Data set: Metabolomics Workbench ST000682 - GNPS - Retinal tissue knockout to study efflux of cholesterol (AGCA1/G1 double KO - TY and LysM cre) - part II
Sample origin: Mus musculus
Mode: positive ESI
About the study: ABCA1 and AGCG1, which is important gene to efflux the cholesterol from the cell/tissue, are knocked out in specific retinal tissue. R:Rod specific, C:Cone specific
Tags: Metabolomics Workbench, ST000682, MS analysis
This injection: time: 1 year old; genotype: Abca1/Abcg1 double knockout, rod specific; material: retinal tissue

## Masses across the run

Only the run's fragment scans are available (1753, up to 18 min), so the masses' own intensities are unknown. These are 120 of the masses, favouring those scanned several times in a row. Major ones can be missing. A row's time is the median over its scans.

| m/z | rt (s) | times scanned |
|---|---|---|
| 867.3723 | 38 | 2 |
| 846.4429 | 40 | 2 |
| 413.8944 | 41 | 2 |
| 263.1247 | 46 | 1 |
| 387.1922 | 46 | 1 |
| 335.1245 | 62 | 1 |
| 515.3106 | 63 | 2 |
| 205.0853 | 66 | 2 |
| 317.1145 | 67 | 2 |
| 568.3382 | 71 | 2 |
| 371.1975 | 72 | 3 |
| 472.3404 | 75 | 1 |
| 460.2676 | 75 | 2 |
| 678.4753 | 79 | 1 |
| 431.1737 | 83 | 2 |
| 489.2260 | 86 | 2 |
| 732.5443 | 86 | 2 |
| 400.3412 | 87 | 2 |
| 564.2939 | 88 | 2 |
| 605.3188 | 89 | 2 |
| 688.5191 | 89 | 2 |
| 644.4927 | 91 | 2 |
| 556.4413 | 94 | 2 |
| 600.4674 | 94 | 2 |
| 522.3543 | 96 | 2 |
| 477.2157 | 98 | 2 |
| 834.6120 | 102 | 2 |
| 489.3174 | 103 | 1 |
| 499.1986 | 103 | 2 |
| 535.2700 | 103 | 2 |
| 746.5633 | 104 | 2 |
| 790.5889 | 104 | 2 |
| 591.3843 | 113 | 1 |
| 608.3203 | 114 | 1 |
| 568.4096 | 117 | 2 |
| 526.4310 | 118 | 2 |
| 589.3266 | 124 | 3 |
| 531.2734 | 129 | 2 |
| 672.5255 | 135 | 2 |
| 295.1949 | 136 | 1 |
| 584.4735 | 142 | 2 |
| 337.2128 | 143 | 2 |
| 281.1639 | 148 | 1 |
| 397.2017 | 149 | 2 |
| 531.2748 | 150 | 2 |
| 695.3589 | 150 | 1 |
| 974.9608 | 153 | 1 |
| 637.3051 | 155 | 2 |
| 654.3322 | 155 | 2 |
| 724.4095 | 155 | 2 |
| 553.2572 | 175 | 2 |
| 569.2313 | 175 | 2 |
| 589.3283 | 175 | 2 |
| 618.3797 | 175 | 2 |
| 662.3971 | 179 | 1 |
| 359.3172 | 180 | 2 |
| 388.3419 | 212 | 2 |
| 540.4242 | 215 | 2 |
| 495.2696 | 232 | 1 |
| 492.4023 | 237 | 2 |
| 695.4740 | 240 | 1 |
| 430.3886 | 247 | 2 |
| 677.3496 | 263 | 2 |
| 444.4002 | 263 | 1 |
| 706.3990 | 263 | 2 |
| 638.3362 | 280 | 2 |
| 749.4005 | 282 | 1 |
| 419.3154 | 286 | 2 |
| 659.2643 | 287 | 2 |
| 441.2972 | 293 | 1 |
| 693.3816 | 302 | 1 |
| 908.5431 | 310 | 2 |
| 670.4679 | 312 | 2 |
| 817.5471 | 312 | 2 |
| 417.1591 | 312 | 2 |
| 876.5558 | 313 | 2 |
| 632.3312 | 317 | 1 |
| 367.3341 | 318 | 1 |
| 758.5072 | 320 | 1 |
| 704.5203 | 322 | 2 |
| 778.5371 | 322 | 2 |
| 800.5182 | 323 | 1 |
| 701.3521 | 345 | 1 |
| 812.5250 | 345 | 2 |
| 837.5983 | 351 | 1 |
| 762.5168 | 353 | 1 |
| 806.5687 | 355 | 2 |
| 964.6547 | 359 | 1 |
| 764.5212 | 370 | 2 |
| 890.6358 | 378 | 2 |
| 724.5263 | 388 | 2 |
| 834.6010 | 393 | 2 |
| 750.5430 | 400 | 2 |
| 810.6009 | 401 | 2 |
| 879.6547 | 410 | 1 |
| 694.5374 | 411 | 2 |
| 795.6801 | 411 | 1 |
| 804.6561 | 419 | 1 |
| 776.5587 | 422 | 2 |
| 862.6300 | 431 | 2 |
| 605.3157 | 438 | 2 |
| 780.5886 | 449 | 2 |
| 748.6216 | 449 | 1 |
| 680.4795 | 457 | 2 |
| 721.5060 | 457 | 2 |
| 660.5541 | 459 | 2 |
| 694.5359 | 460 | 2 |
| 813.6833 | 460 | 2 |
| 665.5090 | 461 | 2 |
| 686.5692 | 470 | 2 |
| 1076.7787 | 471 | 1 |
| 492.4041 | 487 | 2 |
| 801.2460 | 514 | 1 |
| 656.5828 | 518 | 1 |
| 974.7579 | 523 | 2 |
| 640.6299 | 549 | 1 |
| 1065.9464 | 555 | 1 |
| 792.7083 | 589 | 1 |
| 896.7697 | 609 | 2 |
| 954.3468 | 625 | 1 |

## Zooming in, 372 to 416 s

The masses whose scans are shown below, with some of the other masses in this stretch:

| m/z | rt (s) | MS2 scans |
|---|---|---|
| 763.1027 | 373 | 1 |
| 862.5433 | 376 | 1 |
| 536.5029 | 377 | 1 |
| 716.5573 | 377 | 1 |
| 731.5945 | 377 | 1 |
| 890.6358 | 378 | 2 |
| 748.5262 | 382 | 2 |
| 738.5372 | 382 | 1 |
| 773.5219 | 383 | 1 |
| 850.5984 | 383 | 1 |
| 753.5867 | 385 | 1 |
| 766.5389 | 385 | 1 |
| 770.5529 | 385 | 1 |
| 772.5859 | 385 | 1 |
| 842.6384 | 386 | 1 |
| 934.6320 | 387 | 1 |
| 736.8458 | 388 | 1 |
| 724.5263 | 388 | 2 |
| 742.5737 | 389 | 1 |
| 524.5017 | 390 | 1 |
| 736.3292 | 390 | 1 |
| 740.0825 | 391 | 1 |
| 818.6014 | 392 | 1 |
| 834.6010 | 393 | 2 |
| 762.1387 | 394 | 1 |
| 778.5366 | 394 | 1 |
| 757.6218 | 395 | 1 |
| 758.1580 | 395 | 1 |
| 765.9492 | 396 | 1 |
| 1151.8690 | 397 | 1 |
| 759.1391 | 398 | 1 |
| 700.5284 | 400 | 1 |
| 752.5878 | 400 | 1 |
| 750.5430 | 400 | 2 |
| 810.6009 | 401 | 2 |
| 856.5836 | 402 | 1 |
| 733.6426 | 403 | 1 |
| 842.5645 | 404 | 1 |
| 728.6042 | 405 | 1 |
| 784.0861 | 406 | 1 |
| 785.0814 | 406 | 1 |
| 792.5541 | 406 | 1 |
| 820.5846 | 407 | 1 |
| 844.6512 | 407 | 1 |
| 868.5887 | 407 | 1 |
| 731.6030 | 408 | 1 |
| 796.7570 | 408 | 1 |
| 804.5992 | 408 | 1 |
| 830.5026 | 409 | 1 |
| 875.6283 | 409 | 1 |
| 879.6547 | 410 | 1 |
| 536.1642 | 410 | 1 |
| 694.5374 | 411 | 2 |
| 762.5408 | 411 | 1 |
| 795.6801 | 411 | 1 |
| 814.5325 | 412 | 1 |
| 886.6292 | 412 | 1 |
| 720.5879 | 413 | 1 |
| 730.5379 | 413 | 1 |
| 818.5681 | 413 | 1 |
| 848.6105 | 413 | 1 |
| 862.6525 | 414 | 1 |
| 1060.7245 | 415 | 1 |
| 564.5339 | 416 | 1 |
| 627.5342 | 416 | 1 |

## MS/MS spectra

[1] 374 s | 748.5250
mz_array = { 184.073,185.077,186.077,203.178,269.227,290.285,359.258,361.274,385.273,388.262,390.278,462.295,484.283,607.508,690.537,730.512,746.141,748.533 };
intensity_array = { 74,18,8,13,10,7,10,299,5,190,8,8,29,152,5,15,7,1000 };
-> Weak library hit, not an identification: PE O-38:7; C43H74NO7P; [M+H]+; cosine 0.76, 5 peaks. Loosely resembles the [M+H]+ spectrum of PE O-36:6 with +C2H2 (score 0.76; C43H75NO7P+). Candidate ion formulas, none certain: C41H76NNaO7P+ 0.26; C45H70N3O6+ 0.12. Mass differences fit C2H8NO4P to 607.508.

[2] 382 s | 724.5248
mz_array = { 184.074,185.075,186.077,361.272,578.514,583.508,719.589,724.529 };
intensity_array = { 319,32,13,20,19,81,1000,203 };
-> Tentative composition C41H75NO7P+. Some main peaks are unassigned, so the spectrum may be mixed.

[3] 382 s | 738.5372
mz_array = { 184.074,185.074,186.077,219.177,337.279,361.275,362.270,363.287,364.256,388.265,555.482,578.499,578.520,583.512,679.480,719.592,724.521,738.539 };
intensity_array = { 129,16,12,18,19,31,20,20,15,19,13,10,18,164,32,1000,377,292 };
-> Tentative composition C40H78NNaO7P+. Another ion of the same compound would help confirm this. Some main peaks are unassigned, so the spectrum may be mixed.

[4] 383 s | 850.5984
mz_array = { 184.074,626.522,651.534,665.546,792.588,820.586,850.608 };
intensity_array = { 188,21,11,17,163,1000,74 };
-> Ion C48H85NO9P+, likely [M+H]+ of C48H84NO9P; structure open. (p = 0.72).
Peak formulas, by exact mass:
- 184.074 = C5H15NO4P+
- 792.588 = C46H83NO7P+ (C2H2O2 lost)
- 820.586 = C47H83NO8P+ (CH2O lost)

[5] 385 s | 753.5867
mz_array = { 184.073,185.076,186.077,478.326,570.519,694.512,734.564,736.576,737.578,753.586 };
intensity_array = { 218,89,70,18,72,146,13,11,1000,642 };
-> Tentative composition C41H83N2NaO6P+. A better scan would help confirm this.

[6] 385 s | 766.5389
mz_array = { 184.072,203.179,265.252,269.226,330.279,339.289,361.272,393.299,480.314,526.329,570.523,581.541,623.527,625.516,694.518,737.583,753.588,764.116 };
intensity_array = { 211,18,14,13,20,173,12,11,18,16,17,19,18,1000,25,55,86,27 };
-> Ion formula C43H77NO8P+; adduct and structure open.

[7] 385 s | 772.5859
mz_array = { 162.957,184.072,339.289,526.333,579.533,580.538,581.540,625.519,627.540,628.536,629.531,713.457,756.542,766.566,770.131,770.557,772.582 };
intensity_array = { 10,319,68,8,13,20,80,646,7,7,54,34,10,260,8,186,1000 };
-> Ion C43H83NO8P+, likely [M+H]+ of C43H82NO8P; structure open. (p = 0.86).
Peak formulas, by exact mass:
- 184.072 = C5H15NO4P+
- 339.289 = C21H39O3+
- 772.582 = C43H83NO8P+ (precursor)

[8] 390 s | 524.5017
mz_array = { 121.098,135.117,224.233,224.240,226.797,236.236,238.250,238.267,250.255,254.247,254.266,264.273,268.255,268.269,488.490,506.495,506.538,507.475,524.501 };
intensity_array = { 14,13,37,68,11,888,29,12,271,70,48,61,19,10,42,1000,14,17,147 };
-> Candidate ion formulas, none certain: C33H66NO3+ 0.75. The first would be C33H65NO3 as [M+H]+. If C33H66NO3+: fragments: 506.495 C33H64NO2+, 254.247 C16H32NO+, 236.236 C16H30N+.

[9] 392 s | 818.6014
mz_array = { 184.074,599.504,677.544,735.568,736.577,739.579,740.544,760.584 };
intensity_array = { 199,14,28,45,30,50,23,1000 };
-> Tentative composition C48H85NO7P+.

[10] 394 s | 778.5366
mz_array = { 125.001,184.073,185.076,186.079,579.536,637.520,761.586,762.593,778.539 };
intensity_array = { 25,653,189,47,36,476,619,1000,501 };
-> Tentative composition C44H77NO8P+. Some main peaks are unassigned, so the spectrum may be mixed.

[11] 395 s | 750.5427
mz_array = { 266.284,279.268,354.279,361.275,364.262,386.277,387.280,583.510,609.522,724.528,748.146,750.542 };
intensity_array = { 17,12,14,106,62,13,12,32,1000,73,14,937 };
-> Ion formula C43H77NO7P+; adduct and structure open.

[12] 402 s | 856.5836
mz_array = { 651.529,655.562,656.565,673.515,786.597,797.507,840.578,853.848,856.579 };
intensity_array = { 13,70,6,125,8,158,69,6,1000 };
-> Ion C48H84NNaO8P+, likely [M+Na]+ of C48H84NO8P; structure open. (p = 0.84).
Peak formulas, by exact mass:
- 797.507 = C45H75NaO8P+ (C3H9N lost)
- 856.579 = C48H84NNaO8P+ (precursor)

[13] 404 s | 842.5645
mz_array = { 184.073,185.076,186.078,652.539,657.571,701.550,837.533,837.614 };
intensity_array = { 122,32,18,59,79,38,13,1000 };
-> Tentative composition C47H82NNaO8P+. Another ion of the same compound would help confirm this. Some main peaks are unassigned, so the spectrum may be mixed.

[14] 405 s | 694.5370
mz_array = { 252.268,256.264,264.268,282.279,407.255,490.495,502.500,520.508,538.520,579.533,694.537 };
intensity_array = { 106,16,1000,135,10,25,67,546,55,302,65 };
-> Tentative composition C37H77NO8P+. A better scan would help confirm this. (p = 0.67).
Peak formulas, by exact mass:
- 252.268 = C17H34N+
- 264.268 = C18H34N+
- 282.279 = C18H36NO+
- 502.500 = C34H64NO+
- 520.508 = C34H66NO2+
- 538.520 = C34H68NO3+
- 694.537 = C37H77NO8P+ (precursor)

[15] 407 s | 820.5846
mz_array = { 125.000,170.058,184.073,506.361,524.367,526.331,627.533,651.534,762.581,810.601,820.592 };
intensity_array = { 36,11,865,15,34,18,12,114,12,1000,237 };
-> Tentative composition C47H83NO8P+.

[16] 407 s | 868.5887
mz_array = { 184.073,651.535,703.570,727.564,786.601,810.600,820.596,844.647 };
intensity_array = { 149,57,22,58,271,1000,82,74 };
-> Tentative composition C51H83NO8P+.

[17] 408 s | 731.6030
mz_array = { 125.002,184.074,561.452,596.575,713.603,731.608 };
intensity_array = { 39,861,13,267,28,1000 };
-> sphingomyelin; SM 36:1;O2; C41H83N2O6P; [M+H]+. Sum composition; the individual chains are not resolved.
Peak formulas, by exact mass:
- 184.074 = C5H15NO4P+
- 731.608 = C41H84N2O6P+ (precursor)

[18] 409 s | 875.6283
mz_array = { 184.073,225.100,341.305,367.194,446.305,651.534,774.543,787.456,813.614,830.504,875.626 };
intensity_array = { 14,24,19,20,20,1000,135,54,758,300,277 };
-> Tentative composition C50H88N2O8P+. (p = 0.59).
Peak formulas, by exact mass:
- 774.543 = C45H77NO7P+
- 875.626 = C50H88N2O8P+ (precursor)

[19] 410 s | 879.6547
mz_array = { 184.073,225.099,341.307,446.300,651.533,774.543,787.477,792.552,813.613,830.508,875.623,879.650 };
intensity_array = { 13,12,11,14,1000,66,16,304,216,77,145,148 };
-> Tentative composition C50H92N2O8P+. Another ion of the same compound would help confirm this. (p = 0.56).
Peak formulas, by exact mass:
- 792.552 = C45H79NO8P+ (C5H13N lost)
- 879.650 = C50H92N2O8P+ (precursor)

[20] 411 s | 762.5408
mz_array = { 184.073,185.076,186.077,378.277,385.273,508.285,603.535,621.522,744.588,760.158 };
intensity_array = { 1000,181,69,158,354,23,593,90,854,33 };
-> Ion formula C44H77NO7P+; adduct and structure open. (p = 0.98).
Peak formulas, by exact mass:
- 184.073 = C5H15NO4P+
- 603.535 = C39H71O4+

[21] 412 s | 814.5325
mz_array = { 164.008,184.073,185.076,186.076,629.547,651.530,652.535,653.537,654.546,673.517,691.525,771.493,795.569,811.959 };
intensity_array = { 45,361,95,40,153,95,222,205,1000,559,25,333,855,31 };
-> Tentative composition C45H78NNaO8P+. (p = 0.78).
Peak formulas, by exact mass:
- 164.008 = C2H8NNaO4P+
- 771.493 = C43H73NaO8P+ (C2H5N lost)

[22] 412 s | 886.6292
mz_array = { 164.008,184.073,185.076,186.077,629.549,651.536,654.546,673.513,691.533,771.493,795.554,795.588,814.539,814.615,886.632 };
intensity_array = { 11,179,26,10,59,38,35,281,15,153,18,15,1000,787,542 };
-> Tentative composition C52H89NO8P+. A better scan would help confirm this. (p = 0.72).
Peak formulas, by exact mass:
- 184.073 = C5H15NO4P+
- 629.549 = C41H73O4+
- 673.513 = C38H74O7P+
- 771.493 = C45H72O8P+
- 814.539 = C47H77NO8P+ (C5H12 lost)
- 886.632 = C52H89NO8P+ (precursor)

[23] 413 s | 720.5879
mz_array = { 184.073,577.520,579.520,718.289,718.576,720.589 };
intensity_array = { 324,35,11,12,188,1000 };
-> [M+H]+ of PC O-32:0, C40H82NO7P (rule-based lipid annotation).
Peak formulas, by exact mass:
- 184.073 = C5H15NO4P+
- 577.520 = C37H69O4+
- 720.589 = C40H83NO7P+ (precursor)

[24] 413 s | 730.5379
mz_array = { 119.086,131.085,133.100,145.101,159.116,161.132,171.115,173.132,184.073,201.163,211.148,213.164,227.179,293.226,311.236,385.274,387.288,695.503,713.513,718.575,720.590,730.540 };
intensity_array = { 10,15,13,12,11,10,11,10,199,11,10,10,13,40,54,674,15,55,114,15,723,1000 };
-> Fragments are those of a diacylglycerol. Mass fits DG 22:6_22:6, C47H68O5, as [M+NH4]+.
Peak formulas, by exact mass:
- 293.226 = C22H29+
- 311.236 = C22H31O+
- 385.274 = C25H37O3+
- 695.503 = C47H67O4+ (H2O + NH3 lost)
- 713.513 = C47H69O5+ (NH3 lost)
- 730.540 = C47H72NO5+ (precursor)

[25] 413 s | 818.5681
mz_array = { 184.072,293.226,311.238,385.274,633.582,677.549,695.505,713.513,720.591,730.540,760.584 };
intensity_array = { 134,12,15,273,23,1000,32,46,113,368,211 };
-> Ion formula C47H81NO8P+; adduct and structure open. (p = 0.96). Class: Glycerophospholipids.
Peak formulas, by exact mass:
- 184.072 = C5H15NO4P+
- 385.274 = C25H37O3+
- 677.549 = C45H73O4+
- 720.591 = C47H78NO4+ (H3PO4 lost)

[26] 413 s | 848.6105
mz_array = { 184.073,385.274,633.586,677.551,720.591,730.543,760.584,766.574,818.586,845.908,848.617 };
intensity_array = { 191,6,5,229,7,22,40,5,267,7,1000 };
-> Tentative composition C49H87NO8P+.
Peak formulas, by exact mass:
- 184.073 = C5H15NO4P+
- 730.543 = C47H72NO5+
- 818.586 = C48H83O8P+•
- 848.617 = C49H87NO8P+ (precursor)

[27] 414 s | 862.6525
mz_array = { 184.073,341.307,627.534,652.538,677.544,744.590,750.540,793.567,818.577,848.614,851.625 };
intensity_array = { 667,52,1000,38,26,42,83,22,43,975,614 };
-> Tentatively the lipid PS 41:0 (C47H92NO10P, [M+H]+). (p = 0.56).
Peak formulas, by exact mass:
- 184.073 = C5H15NO4P+
- 744.590 = C42H83NO7P+

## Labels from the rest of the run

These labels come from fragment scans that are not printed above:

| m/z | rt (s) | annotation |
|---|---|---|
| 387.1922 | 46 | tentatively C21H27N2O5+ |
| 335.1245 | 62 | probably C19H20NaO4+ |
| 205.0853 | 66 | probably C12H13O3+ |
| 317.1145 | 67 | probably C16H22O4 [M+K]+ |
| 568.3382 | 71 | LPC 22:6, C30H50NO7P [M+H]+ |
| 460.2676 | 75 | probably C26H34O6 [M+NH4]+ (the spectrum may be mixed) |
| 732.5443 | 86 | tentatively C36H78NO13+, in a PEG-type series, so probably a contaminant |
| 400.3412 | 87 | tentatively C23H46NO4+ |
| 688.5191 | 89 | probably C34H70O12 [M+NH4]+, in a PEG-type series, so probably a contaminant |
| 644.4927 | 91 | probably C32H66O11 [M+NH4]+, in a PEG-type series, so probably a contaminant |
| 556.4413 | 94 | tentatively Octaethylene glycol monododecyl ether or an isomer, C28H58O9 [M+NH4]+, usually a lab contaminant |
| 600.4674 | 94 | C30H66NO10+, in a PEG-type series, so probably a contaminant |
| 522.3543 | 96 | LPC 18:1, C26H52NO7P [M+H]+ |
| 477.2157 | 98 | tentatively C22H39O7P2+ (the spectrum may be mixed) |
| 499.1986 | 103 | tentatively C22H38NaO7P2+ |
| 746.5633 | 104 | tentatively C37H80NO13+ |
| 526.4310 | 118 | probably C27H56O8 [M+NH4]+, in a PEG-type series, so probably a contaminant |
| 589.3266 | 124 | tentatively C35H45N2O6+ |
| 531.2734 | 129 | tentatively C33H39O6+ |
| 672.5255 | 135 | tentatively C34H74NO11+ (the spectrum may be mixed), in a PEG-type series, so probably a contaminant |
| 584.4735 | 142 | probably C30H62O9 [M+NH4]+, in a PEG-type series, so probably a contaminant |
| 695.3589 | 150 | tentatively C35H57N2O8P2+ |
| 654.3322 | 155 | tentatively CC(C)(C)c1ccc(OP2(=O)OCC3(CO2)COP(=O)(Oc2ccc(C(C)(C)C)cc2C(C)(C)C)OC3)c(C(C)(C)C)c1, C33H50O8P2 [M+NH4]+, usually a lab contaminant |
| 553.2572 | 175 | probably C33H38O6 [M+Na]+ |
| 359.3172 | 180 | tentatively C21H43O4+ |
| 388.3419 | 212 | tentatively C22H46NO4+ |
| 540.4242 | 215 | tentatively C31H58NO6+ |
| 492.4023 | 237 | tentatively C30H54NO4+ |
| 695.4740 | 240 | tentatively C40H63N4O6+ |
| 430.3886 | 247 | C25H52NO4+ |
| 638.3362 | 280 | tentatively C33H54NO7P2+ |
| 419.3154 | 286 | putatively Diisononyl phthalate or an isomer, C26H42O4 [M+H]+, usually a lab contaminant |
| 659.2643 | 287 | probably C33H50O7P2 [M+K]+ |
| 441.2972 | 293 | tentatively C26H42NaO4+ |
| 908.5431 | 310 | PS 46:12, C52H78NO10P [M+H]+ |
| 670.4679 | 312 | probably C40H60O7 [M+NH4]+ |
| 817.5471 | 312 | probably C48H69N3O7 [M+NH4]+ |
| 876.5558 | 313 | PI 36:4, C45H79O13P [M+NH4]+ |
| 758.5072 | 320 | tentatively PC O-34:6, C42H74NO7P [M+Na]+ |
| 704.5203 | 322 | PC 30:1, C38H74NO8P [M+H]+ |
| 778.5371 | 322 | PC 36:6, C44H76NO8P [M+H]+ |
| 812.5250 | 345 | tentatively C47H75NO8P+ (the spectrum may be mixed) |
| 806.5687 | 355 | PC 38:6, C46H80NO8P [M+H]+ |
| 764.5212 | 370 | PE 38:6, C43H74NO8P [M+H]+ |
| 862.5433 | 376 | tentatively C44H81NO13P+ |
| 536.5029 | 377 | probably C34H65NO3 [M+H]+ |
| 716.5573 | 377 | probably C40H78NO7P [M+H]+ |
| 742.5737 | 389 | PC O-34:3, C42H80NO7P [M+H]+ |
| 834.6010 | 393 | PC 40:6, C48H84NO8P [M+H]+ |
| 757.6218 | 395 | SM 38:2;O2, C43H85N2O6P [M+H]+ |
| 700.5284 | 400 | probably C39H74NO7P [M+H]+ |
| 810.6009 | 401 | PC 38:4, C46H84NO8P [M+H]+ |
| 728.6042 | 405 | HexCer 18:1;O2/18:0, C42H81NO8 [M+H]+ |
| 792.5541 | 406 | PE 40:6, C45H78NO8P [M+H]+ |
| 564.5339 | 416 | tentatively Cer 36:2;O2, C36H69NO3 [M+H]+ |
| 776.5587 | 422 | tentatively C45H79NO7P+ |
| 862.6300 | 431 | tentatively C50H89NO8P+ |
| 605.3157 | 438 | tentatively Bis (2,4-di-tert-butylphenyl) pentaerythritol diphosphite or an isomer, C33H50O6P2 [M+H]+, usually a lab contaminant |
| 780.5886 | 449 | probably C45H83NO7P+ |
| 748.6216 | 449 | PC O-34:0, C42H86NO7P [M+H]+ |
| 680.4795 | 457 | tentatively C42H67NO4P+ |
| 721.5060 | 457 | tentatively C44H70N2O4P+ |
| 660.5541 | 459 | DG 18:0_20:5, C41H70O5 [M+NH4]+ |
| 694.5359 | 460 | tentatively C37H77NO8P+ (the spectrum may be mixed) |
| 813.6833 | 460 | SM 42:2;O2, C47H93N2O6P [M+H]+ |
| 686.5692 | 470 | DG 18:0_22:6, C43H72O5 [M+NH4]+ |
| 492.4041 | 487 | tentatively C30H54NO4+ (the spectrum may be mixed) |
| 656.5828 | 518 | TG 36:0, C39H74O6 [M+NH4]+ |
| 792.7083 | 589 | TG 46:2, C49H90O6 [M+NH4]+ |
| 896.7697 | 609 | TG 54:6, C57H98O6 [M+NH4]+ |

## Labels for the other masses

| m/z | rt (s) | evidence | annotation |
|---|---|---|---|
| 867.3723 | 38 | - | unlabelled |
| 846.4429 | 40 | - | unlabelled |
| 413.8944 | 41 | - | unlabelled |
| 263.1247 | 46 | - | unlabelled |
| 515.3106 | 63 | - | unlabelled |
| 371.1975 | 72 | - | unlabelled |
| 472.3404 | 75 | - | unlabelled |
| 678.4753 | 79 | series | likely a PEG-type polymer or detergent, in a series 44.026 Da apart in neutral mass |
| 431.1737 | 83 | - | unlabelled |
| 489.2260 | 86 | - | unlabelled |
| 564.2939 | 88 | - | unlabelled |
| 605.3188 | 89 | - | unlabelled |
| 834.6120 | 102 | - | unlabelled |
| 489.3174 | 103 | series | likely a PEG-type polymer or detergent, in a series 44.026 Da apart in neutral mass |
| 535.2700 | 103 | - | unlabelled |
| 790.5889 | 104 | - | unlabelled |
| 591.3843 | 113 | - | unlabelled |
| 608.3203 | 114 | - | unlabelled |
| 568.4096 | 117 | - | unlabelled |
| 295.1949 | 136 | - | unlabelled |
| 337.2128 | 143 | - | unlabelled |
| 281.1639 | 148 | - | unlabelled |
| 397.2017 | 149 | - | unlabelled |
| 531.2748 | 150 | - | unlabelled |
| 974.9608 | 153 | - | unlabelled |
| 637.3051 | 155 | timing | probably [M+H]+ of the molecule that gives 654.3322 (C33H50O8P2), usually a lab contaminant |
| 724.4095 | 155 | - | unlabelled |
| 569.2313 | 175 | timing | probably [M+K]+ of the molecule that gives 553.2572 (C33H38O6) |
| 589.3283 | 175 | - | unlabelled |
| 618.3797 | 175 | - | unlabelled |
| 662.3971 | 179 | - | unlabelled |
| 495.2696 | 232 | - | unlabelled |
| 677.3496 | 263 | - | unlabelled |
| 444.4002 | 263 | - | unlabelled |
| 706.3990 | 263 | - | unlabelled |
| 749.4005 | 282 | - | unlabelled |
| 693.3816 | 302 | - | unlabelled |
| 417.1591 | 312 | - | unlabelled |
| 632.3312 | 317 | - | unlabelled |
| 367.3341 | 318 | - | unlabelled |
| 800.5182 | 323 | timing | probably [M+Na]+ of the molecule that gives 778.5371 (PC 36:6) |
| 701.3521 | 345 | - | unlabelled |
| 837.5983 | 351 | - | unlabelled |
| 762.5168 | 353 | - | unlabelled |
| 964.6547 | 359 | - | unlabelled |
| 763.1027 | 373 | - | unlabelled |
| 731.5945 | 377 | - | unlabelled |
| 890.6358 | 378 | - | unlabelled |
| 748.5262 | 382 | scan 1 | unlabelled |
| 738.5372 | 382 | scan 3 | tentatively C40H78NNaO7P+ (the spectrum may be mixed) |
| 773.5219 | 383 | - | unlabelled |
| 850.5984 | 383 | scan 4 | probably C48H84NO9P [M+H]+ |
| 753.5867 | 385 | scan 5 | tentatively C41H83N2NaO6P+ |
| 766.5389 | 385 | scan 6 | probably C43H77NO8P+ |
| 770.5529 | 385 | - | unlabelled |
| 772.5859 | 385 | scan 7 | probably C43H82NO8P [M+H]+ |
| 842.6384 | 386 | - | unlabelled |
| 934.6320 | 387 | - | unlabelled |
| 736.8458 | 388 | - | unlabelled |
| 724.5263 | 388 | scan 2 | tentatively C41H75NO7P+ (the spectrum may be mixed) |
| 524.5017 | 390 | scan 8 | unlabelled |
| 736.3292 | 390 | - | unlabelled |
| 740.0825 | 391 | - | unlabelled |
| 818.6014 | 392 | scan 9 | tentatively C48H85NO7P+ |
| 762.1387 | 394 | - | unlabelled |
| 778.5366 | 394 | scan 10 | tentatively C44H77NO8P+ (the spectrum may be mixed) |
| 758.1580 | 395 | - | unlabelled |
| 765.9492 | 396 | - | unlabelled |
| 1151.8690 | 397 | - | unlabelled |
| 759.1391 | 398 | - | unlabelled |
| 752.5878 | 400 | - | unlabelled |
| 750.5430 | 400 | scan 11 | probably C43H77NO7P+ |
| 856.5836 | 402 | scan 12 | probably C48H84NO8P [M+Na]+ |
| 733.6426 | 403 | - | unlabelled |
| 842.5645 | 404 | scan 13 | tentatively C47H82NNaO8P+ (the spectrum may be mixed) |
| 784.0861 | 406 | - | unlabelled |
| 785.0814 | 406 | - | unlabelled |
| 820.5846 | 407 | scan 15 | tentatively C47H83NO8P+ |
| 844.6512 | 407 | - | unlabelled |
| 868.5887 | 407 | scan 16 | tentatively C51H83NO8P+ |
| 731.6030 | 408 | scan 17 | SM 36:1;O2, C41H83N2O6P [M+H]+ |
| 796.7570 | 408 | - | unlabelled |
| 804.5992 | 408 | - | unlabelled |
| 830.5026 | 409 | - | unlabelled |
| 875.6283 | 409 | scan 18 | tentatively C50H88N2O8P+ |
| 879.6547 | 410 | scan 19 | tentatively C50H92N2O8P+ |
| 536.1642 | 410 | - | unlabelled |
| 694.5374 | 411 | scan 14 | tentatively C37H77NO8P+ |
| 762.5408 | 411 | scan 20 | C44H77NO7P+ |
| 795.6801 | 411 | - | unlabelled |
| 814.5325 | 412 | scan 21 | tentatively C45H78NNaO8P+ |
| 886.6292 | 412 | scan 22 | tentatively C52H89NO8P+ |
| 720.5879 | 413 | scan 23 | PC O-32:0, C40H82NO7P [M+H]+ |
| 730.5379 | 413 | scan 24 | DG 22:6_22:6, C47H68O5 [M+NH4]+ |
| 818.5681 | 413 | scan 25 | C47H81NO8P+ |
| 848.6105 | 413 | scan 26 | tentatively C49H87NO8P+ |
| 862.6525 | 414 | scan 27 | tentatively PS 41:0, C47H92NO10P [M+H]+ |
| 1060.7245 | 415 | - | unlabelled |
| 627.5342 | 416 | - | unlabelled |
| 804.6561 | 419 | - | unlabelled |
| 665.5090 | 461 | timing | probably [M+Na]+ of the molecule that gives 660.5541 (DG 18:0_20:5) |
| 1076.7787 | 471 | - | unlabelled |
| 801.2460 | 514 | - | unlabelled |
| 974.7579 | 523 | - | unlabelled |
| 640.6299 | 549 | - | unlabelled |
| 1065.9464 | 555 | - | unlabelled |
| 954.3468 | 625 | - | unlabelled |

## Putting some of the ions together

- At 155 s, 2 masses probably come from one molecule, tentatively CC(C)(C)c1ccc(OP2(=O)OCC3(CO2)COP(=O)(Oc2ccc(C(C)(C)C)cc2C(C)(C)C)OC3)c(C(C)(C)C)c1 (C33H50O8P2), usually a lab contaminant: 654.3322 [M+NH4]+ and 637.3051 [M+H]+.
- At 175 s, 2 masses probably come from one molecule, C33H38O6: 553.2572 [M+Na]+ and 569.2313 [M+K]+.
- At 322 s, 2 masses probably come from one molecule, PC 36:6 (C44H76NO8P): 778.5371 [M+H]+ and 800.5182 [M+Na]+.
- At 459 s, 2 masses probably come from one molecule, DG 18:0_20:5 (C41H70O5): 660.5541 [M+NH4]+ and 665.5090 [M+Na]+.